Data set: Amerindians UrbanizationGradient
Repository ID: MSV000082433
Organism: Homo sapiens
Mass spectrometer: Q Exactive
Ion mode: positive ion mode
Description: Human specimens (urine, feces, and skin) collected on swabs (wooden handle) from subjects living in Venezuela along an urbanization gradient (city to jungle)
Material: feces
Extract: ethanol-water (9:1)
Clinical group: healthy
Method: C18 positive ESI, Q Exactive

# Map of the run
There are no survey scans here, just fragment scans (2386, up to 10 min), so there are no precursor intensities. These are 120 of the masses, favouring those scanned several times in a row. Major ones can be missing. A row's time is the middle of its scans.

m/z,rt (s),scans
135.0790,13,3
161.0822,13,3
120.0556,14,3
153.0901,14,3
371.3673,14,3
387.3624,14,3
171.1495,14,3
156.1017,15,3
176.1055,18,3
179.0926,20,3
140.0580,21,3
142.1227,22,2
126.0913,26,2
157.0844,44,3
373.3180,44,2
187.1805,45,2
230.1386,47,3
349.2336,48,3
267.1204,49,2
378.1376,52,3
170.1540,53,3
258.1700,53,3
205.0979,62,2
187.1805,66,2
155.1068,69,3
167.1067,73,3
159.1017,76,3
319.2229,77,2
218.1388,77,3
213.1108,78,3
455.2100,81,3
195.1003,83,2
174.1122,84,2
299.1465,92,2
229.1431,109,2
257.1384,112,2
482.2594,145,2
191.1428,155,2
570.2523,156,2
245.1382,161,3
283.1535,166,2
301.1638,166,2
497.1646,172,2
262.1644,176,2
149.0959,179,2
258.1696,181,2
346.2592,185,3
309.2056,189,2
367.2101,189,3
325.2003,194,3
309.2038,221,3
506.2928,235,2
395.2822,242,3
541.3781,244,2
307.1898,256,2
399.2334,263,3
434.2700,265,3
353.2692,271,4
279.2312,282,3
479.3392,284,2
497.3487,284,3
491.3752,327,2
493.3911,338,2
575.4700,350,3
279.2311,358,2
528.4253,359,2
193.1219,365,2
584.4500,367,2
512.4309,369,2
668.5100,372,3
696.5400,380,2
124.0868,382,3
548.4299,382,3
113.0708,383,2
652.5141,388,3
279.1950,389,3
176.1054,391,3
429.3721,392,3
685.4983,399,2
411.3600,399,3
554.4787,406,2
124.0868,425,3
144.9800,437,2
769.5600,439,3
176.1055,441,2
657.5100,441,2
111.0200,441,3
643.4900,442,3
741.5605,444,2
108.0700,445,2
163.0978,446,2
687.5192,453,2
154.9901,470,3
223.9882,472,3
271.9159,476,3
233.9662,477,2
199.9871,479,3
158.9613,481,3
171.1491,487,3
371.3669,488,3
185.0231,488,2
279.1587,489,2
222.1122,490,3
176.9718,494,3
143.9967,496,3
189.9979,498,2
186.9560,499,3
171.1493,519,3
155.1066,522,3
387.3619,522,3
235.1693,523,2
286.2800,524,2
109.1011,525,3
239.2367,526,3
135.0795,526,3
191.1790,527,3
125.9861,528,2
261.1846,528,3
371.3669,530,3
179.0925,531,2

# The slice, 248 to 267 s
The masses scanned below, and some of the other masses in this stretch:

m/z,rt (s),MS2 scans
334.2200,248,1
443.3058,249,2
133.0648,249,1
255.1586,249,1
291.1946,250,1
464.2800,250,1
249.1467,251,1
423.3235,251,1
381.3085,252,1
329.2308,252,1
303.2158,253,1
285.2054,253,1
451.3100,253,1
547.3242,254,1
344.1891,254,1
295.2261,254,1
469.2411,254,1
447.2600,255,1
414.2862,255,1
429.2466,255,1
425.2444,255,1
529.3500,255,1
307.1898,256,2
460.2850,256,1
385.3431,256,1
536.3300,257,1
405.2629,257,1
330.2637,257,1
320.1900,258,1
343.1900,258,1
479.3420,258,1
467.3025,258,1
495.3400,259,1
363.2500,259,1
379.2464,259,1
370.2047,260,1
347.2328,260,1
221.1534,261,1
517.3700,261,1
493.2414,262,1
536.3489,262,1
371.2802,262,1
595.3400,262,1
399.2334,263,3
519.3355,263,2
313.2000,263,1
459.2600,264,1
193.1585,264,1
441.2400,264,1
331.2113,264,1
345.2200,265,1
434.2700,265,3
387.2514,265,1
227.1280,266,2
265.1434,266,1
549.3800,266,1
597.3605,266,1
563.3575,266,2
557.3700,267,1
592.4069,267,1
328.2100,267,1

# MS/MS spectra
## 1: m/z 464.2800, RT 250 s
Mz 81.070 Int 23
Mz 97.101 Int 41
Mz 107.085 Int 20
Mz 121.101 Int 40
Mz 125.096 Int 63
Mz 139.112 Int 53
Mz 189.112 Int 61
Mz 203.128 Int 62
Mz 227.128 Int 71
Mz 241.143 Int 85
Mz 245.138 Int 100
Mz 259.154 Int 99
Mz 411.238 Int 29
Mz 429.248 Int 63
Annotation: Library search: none. No confident formula. Small ions: 107.085 C8H11+, 97.101 C7H13+, 81.070 C6H9+.

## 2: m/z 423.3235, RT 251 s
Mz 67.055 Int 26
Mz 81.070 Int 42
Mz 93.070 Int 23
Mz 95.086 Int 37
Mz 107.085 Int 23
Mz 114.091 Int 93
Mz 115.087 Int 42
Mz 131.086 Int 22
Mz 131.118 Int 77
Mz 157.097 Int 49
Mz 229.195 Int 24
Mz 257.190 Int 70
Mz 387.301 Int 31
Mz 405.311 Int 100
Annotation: C24H43N2O4+; most likely C24H42N2O4 as [M+H]+. No structure assigned. Confidence 0.87.
Peaks: 405.311 = C24H41N2O3+; 387.301 = C24H39N2O2+; 229.195 = C17H25+; 157.097 = C7H13N2O2+; 131.118 = C6H15N2O+; 131.086 = C10H11+; 115.087 = C5H11N2O+; 114.091 = C6H12NO+; 107.085 = C8H11+; 95.086 = C7H11+; 93.070 = C7H9+; 81.070 = C6H9+; 67.055 = C5H7+

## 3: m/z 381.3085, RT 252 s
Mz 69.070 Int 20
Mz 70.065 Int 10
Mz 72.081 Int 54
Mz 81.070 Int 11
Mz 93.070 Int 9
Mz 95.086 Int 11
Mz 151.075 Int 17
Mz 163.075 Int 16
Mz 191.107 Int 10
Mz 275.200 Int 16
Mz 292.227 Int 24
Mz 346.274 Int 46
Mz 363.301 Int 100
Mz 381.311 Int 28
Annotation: C22H41N2O3+; most likely C22H40N2O3 as [M+H]+. No structure assigned. Confidence 0.91.
Peaks: 381.311 = C22H41N2O3+ (precursor); 363.301 = C22H39N2O2+; 346.274 = C22H36NO2+; 292.227 = C18H30NO2+; 191.107 = C12H15O2+; 163.075 = C10H11O2+; 151.075 = C9H11O2+; 95.086 = C7H11+; 93.070 = C7H9+; 81.070 = C6H9+; 72.081 = C4H10N+; 70.065 = C4H8N+; 69.070 = C5H9+

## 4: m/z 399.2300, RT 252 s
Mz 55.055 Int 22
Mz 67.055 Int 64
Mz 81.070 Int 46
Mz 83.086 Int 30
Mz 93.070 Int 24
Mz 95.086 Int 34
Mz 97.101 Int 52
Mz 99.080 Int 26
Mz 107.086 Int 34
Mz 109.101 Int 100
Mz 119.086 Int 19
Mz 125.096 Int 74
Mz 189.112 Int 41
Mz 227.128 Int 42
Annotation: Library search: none. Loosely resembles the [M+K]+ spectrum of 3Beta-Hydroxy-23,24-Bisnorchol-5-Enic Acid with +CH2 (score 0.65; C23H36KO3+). Ranked ion formulas (unconfirmed): C20H35N2O4S+, score 0.12. Small ions: 119.086 C9H11+, 109.101 C8H13+, 107.086 C8H11+, 97.101 C7H13+, 95.086 C7H11+, 93.070 C7H9+, 83.086 C6H11+, 81.070 C6H9+, 67.055 C5H7+, 55.055 C4H7+.

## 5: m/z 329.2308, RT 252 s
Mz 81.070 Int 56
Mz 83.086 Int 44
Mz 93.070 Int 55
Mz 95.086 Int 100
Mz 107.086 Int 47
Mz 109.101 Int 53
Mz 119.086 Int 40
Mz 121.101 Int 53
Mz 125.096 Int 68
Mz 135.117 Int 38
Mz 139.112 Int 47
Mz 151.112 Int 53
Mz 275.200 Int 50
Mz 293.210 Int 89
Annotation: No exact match. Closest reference: FA 18:2;O ([M+H]+ 297.2424), shifted by +31.9898 (+O2). Likely C18H32O5, observed as [M+H]+. The formula is firmer than the structure.
Peaks: 293.210 = C18H29O3+; 275.200 = C18H27O2+; 139.112 = C9H15O+; 119.086 = C9H11+; 109.101 = C8H13+; 107.086 = C8H11+; 95.086 = C7H11+; 93.070 = C7H9+; 83.086 = C6H11+; 81.070 = C6H9+

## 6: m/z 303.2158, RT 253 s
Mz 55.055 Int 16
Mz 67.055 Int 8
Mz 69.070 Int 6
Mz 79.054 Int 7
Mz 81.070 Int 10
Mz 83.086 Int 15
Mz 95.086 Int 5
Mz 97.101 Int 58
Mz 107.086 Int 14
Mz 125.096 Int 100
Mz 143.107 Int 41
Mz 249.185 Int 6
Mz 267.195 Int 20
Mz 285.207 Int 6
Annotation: C16H31O5+; most likely C16H30O5 as [M+H]+. No structure assigned. Confidence 0.97.
Peaks: 285.207 = C16H29O4+; 267.195 = C16H27O3+; 249.185 = C16H25O2+; 143.107 = C8H15O2+; 107.086 = C8H11+; 97.101 = C7H13+; 95.086 = C7H11+; 83.086 = C6H11+; 81.070 = C6H9+; 79.054 = C6H7+; 69.070 = C5H9+; 67.055 = C5H7+; 55.055 = C4H7+
Structure candidates for C16H30O5 [M+H]+, most likely first: 8-(8-hydroxyoctanoyloxy)octanoic acid, O=C(O)CCCCCCCOC(=O)CCCCCCCO (0.10); other (0.90)

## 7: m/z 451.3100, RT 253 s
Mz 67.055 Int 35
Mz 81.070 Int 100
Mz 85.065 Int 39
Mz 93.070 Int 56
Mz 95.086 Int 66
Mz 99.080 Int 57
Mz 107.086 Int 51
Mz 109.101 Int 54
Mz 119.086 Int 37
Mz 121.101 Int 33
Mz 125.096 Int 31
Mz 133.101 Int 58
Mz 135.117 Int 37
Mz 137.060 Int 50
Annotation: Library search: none. No confident formula. Small ions: 119.086 C9H11+, 109.101 C8H13+, 107.086 C8H11+, 95.086 C7H11+, 93.070 C7H9+, 81.070 C6H9+, 67.055 C5H7+.

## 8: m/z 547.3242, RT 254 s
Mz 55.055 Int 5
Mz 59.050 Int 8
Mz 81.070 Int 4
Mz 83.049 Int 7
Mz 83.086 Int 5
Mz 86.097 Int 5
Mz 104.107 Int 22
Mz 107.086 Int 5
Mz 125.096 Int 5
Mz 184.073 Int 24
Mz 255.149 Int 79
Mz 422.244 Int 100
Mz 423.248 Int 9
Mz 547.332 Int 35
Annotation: Ion formula probably C32H43N4O4+. This scan alone may not settle the call. Confidence 0.69.
Peaks: 547.332 = C32H43N4O4+ (precursor); 422.244 = C25H32N3O3+; 255.149 = C16H19N2O+; 107.086 = C8H11+; 104.107 = C5H14NO+; 86.097 = C5H12N+; 83.086 = C6H11+; 83.049 = C5H7O+; 81.070 = C6H9+; 59.050 = C3H7O+; 55.055 = C4H7+

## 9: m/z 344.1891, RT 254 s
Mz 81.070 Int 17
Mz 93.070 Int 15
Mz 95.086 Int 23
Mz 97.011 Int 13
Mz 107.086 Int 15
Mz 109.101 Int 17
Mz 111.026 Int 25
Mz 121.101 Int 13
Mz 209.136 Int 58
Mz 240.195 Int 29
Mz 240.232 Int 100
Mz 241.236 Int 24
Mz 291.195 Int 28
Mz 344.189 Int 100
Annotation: Ion formula probably C17H30NO4S+. This scan alone may not settle the call. Confidence 0.79.
Peaks: 344.189 = C17H30NO4S+ (precursor); 240.232 = C15H30NO+; 240.195 = C14H26NO2+; 209.136 = C13H21S+; 111.026 = C6H7S+; 109.101 = C8H13+; 107.086 = C8H11+; 97.011 = C5H5S+; 95.086 = C7H11+; 93.070 = C7H9+; 81.070 = C6H9+

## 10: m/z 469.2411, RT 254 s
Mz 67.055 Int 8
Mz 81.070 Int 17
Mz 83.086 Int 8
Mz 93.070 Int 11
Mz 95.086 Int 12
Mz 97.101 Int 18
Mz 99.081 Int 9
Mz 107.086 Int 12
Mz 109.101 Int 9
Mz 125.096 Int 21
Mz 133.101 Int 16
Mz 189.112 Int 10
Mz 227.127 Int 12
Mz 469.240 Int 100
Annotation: Ion formula probably C22H38NaO9+.
Peaks: 469.240 = C22H38NaO9+ (precursor); 227.127 = C12H19O4+; 189.112 = C9H17O4+; 109.101 = C8H13+; 107.086 = C8H11+; 99.081 = C6H11O+; 97.101 = C7H13+; 95.086 = C7H11+; 93.070 = C7H9+; 83.086 = C6H11+; 81.070 = C6H9+; 67.055 = C5H7+

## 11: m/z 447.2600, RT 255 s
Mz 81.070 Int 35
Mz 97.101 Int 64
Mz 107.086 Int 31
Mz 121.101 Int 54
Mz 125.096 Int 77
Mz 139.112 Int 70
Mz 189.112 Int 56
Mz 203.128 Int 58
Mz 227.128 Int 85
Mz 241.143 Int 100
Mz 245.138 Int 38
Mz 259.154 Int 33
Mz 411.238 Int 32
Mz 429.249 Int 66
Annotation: Ion formula probably C22H39O9+.
Peaks: 429.249 = C22H37O8+; 411.238 = C22H35O7+; 259.154 = C13H23O5+; 245.138 = C12H21O5+; 241.143 = C13H21O4+; 227.128 = C12H19O4+; 203.128 = C10H19O4+; 189.112 = C9H17O4+; 139.112 = C9H15O+; 107.086 = C8H11+; 97.101 = C7H13+; 81.070 = C6H9+

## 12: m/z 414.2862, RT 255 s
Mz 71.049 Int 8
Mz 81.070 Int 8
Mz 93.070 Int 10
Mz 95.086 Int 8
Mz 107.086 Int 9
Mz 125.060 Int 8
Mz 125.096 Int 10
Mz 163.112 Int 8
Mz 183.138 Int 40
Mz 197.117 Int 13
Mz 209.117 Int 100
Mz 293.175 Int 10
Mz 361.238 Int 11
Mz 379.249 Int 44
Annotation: C22H40NO6+; most likely C22H36O6 as [M+NH4]+. No structure assigned. This scan alone may not settle the call. Confidence 0.71.
Peaks: 379.249 = C22H35O5+; 361.238 = C22H33O4+; 209.117 = C12H17O3+; 197.117 = C11H17O3+; 183.138 = C11H19O2+; 163.112 = C11H15O+; 125.060 = C7H9O2+; 107.086 = C8H11+; 95.086 = C7H11+; 93.070 = C7H9+; 81.070 = C6H9+; 71.049 = C4H7O+

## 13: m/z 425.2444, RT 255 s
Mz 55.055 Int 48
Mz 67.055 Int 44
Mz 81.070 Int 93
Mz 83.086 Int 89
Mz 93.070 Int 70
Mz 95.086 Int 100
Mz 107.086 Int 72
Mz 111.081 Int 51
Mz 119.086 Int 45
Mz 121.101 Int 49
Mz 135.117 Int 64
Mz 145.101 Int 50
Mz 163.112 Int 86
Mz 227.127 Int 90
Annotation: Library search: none. Ranked ion formulas (unconfirmed): C23H38O5P+, score 0.45. Small ions: 119.086 C9H11+, 107.086 C8H11+, 95.086 C7H11+, 93.070 C7H9+, 83.086 C6H11+, 81.070 C6H9+, 67.055 C5H7+, 55.055 C4H7+.

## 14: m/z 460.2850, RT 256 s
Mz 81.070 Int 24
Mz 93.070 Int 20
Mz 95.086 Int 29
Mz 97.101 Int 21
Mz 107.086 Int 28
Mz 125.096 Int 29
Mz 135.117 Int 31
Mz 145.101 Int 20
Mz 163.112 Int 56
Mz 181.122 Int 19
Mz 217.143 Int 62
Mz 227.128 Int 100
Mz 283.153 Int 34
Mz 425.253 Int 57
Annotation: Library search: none. No confident formula. Small ions: 107.086 C8H11+, 97.101 C7H13+, 95.086 C7H11+, 93.070 C7H9+, 81.070 C6H9+.

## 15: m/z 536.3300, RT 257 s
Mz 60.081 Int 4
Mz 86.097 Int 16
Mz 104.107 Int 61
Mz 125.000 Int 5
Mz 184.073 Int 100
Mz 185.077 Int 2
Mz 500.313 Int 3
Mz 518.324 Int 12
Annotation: A weak lead: LPC 18:2;O, C26H50NO8P, [M+H]+. Confidence 0.95.
Peaks: 518.324 = C26H49NO7P+; 184.073 = C5H15NO4P+; 125.000 = C2H6O4P+; 104.107 = C5H14NO+; 86.097 = C5H12N+

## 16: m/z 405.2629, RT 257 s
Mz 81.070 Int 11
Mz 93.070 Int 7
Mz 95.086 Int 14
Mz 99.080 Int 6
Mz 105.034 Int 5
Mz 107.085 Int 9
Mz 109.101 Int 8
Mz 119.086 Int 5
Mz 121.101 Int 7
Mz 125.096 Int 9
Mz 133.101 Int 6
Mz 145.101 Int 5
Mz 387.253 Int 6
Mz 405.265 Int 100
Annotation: Ion formula C24H37O5+; adduct and structure open. This scan alone may not settle the call. Confidence 0.97.
Peaks: 405.265 = C24H37O5+ (precursor); 387.253 = C24H35O4+; 119.086 = C9H11+; 109.101 = C8H13+; 107.085 = C8H11+; 105.034 = C7H5O+; 99.080 = C6H11O+; 95.086 = C7H11+; 93.070 = C7H9+; 81.070 = C6H9+

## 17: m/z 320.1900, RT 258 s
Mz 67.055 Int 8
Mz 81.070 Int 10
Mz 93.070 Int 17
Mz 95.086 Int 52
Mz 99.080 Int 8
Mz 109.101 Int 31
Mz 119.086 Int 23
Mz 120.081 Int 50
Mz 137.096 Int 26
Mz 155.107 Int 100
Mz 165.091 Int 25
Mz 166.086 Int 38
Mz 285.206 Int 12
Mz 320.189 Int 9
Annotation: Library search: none. Ranked ion formulas (unconfirmed): C15H30NO4S+, score 0.62. If right, neutral C15H29NO4S, [M+H]+. If C15H30NO4S+: assigned ions: 166.086 C9H12NO2+, 165.091 C10H13O2+, 155.107 C9H15O2+, 137.096 C9H13O+, 120.081 C8H10N+, 119.086 C9H11+, 109.101 C8H13+, 99.080 C6H11O+, 95.086 C7H11+, 93.070 C7H9+, 81.070 C6H9+, 67.055 C5H7+.

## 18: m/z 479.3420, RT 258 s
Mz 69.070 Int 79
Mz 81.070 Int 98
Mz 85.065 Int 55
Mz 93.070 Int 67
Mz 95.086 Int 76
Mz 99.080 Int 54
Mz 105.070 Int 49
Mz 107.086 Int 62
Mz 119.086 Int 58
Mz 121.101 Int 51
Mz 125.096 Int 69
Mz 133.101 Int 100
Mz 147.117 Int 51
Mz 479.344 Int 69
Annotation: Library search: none. No confident formula. Small ions: 119.086 C9H11+, 107.086 C8H11+, 105.070 C8H9+, 95.086 C7H11+, 93.070 C7H9+, 81.070 C6H9+, 69.070 C5H9+.

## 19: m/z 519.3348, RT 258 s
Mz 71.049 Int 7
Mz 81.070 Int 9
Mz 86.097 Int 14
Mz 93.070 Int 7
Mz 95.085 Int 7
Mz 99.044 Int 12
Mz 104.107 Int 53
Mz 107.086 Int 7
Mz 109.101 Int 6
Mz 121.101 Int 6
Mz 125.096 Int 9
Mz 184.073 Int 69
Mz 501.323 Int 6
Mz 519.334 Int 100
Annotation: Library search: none. No confident formula. Small ions: 109.101 C8H13+, 107.086 C8H11+, 104.107 C5H14NO+, 95.085 C7H11+, 93.070 C7H9+, 86.097 C5H12N+, 81.070 C6H9+. Possible markers: 104.107 (choline).

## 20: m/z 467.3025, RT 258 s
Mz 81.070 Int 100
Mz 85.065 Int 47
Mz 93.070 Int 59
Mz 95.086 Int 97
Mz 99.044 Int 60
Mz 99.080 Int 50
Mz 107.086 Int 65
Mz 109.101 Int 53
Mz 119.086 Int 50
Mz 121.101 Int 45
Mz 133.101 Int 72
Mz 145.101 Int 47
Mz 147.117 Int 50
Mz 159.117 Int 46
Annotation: Ion formula probably C26H43O7+. Confidence 0.81.
Peaks: 159.117 = C12H15+; 119.086 = C9H11+; 109.101 = C8H13+; 107.086 = C8H11+; 99.080 = C6H11O+; 99.044 = C5H7O2+; 95.086 = C7H11+; 93.070 = C7H9+; 85.065 = C5H9O+; 81.070 = C6H9+

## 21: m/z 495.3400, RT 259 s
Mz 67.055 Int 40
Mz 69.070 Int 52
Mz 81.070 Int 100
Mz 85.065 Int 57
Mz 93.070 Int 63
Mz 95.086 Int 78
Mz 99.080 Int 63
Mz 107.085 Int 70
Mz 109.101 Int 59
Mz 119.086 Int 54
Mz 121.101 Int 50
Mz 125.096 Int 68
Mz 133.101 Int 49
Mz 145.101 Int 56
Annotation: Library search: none. No confident formula. Small ions: 119.086 C9H11+, 109.101 C8H13+, 107.085 C8H11+, 95.086 C7H11+, 93.070 C7H9+, 81.070 C6H9+, 69.070 C5H9+, 67.055 C5H7+.

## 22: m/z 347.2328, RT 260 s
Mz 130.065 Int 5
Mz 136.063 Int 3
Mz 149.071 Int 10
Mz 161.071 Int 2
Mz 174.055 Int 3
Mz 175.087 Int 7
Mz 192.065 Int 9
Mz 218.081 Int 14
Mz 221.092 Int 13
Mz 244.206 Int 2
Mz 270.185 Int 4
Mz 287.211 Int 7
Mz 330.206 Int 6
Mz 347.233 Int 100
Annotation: C20H31N2O3+; most likely C20H30N2O3 as [M+H]+. No structure assigned. Confidence 0.90.
Peaks: 347.233 = C20H31N2O3+ (precursor); 330.206 = C20H28NO3+; 287.211 = C18H27N2O+; 270.185 = C18H24NO+; 244.206 = C17H26N+; 221.092 = C11H13N2O3+; 218.081 = C12H12NO3+; 192.065 = C10H10NO3+; 175.087 = C10H11N2O+; 174.055 = C10H8NO2+; 161.071 = C9H9N2O+; 149.071 = C8H9N2O+; 136.063 = C7H8N2O+•; 130.065 = C9H8N+

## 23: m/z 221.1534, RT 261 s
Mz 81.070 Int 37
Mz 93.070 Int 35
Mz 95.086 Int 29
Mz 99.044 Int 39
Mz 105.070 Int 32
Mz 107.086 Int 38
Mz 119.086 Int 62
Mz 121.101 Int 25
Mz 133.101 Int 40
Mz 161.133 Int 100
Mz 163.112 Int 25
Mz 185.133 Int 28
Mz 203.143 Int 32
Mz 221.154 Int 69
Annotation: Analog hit: Walleminone | C=C1CC(O)C(O)C(C)C(=O)CC2C1CC2(C)C | [M+H-H2O]+ | delta -14.0157 | -CH2. Ion formula C14H21O2+. Treat the relationship as a lead only.
Peaks: 221.154 = C14H21O2+ (precursor); 203.143 = C14H19O+; 185.133 = C14H17+; 163.112 = C11H15O+; 161.133 = C12H17+; 119.086 = C9H11+; 107.086 = C8H11+; 105.070 = C8H9+; 95.086 = C7H11+; 93.070 = C7H9+; 81.070 = C6H9+

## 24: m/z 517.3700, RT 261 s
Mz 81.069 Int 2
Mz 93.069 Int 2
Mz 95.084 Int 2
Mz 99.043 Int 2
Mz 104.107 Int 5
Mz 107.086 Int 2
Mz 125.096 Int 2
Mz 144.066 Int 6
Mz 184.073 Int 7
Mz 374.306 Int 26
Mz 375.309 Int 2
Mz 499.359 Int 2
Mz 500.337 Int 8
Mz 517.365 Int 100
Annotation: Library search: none. No confident formula. Small ions: 144.066 C6H10NO3+, 107.086 C8H11+, 104.107 C5H14NO+. Possible markers: 104.107 (choline).

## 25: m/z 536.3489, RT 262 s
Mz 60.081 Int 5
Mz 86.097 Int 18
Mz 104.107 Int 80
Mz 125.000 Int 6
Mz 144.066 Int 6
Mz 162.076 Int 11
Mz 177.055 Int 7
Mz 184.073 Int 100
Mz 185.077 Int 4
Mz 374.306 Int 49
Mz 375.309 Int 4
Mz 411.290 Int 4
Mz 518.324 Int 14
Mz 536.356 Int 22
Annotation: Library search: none. Ranked ion formulas (unconfirmed): C30H51NO5P+, score 0.15. Small ions: 144.066 C6H10NO3+, 104.107 C5H14NO+, 86.097 C5H12N+. Possible markers: 104.107 (choline).

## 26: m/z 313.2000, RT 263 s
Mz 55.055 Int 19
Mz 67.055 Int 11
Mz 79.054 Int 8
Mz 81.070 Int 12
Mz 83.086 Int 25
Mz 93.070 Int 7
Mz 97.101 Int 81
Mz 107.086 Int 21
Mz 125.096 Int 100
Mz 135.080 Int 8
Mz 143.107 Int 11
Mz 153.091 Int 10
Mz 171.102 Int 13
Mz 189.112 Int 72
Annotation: Ion formula probably C17H29O5+. Confidence 0.88.
Peaks: 189.112 = C9H17O4+; 171.102 = C9H15O3+; 153.091 = C9H13O2+; 143.107 = C8H15O2+; 135.080 = C9H11O+; 107.086 = C8H11+; 97.101 = C7H13+; 93.070 = C7H9+; 83.086 = C6H11+; 81.070 = C6H9+; 79.054 = C6H7+; 67.055 = C5H7+; 55.055 = C4H7+

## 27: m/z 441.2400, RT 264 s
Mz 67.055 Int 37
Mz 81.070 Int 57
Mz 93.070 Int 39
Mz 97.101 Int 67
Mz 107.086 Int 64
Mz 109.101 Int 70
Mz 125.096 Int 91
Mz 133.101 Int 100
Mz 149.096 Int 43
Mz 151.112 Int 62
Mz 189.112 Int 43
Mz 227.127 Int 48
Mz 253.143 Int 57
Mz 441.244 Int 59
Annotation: C25H38KO4+ fits the precursor's mass; [M+K]+ of C25H38O4. Structure not assigned.
Peaks: 441.244 = C25H38KO4+ (precursor); 253.143 = C14H21O4+; 227.127 = C12H19O4+; 189.112 = C9H17O4+; 151.112 = C10H15O+; 149.096 = C10H13O+; 109.101 = C8H13+; 107.086 = C8H11+; 97.101 = C7H13+; 93.070 = C7H9+; 81.070 = C6H9+; 67.055 = C5H7+

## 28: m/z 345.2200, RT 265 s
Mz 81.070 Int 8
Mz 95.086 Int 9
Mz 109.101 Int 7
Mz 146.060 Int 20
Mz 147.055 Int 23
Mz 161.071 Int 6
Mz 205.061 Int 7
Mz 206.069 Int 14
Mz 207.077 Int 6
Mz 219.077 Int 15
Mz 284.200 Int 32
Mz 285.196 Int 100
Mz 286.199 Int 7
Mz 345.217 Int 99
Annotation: C20H29N2O3+; most likely C20H28N2O3 as [M+H]+. No structure assigned. Confidence 0.82.
Peaks: 345.217 = C20H29N2O3+ (precursor); 285.196 = C18H25N2O+; 284.200 = C19H26NO+; 219.077 = C11H11N2O3+; 207.077 = C10H11N2O3+; 206.069 = C10H10N2O3+•; 205.061 = C10H9N2O3+; 161.071 = C9H9N2O+; 147.055 = C8H7N2O+; 146.060 = C9H8NO+; 109.101 = C8H13+; 95.086 = C7H11+; 81.070 = C6H9+

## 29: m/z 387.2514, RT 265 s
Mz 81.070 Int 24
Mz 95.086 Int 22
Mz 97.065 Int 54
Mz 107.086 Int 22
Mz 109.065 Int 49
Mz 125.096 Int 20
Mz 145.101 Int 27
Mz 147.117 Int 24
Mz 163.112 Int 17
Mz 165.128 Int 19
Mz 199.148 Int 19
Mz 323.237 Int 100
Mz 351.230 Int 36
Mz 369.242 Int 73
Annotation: C24H35O4+; most likely C24H34O4 as [M+H]+. No structure assigned. Confidence 0.89. Class: Steroids and steroid derivatives.
Peaks: 369.242 = C24H33O3+; 323.237 = C23H31O+; 199.148 = C15H19+; 165.128 = C11H17O+; 163.112 = C11H15O+; 109.065 = C7H9O+; 107.086 = C8H11+; 97.065 = C6H9O+; 95.086 = C7H11+; 81.070 = C6H9+
Structure candidates for C24H34O4 [M+H]+, most likely first: 3,12-Dioxochol-4-en-24-oic Acid, CC(CCC(=O)O)C1CCC2C3CCC4=CC(=O)CCC4(C)C3CC(=O)C12C (0.41); other (0.59)

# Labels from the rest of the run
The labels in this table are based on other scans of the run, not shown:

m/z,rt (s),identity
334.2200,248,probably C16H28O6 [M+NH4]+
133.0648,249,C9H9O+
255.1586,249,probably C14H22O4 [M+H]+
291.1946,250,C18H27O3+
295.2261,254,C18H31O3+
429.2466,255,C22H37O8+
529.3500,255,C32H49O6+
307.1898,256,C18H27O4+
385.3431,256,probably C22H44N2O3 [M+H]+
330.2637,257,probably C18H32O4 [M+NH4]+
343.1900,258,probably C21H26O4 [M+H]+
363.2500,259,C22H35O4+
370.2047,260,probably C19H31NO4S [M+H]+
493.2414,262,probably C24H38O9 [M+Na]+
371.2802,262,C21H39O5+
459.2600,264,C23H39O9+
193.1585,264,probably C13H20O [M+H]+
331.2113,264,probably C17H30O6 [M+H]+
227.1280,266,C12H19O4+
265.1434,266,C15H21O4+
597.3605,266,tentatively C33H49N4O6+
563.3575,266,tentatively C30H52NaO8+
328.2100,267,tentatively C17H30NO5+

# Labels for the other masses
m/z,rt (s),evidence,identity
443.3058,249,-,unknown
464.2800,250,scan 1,unknown
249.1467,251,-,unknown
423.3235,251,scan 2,probably C24H42N2O4 [M+H]+
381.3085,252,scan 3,probably C22H40N2O3 [M+H]+
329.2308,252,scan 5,probably C18H32O5 [M+H]+
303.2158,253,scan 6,probably C16H30O5 [M+H]+
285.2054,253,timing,probably [M+H-H2O]+ of the molecule that gives 303.2158 (C16H30O5)
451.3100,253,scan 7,unknown
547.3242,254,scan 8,tentatively C32H43N4O4+
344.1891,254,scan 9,tentatively C17H30NO4S+
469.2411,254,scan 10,tentatively C22H38NaO9+
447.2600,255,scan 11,tentatively C22H39O9+
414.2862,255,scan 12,probably C22H36O6 [M+NH4]+
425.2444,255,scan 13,unknown
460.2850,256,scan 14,unknown
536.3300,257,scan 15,"tentatively LPC 18:2;O, C26H50NO8P [M+H]+"
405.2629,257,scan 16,probably C24H37O5+
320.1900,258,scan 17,unknown
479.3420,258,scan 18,unknown
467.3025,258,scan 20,tentatively C26H43O7+
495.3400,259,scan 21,unknown
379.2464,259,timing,probably [M+H-H2O]+ of the molecule that gives 414.2862 (C22H36O6)
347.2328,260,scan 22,probably C20H30N2O3 [M+H]+
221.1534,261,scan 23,C14H21O2+
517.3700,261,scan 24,unknown
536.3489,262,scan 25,unknown
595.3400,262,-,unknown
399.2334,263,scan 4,unknown
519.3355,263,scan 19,unknown
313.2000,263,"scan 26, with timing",probably [M+H-H2O]+ of the molecule that gives 331.2113 (C17H30O6)
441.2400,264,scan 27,probably C25H38O4 [M+K]+
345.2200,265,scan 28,probably C20H28N2O3 [M+H]+
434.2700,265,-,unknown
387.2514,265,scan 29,probably C24H34O4 [M+H]+
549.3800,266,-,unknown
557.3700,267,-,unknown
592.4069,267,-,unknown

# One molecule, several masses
- At 253 s, 2 masses probably come from one molecule, C16H30O5: 303.2158 [M+H]+ and 285.2054 [M+H-H2O]+.
- At 255 s, 2 masses probably come from one molecule, C22H36O6: 414.2862 [M+NH4]+ and 379.2464 [M+H-H2O]+.
- At 264 s, 2 masses probably come from one molecule, C17H30O6: 331.2113 [M+H]+ and 313.2000 [M+H-H2O]+.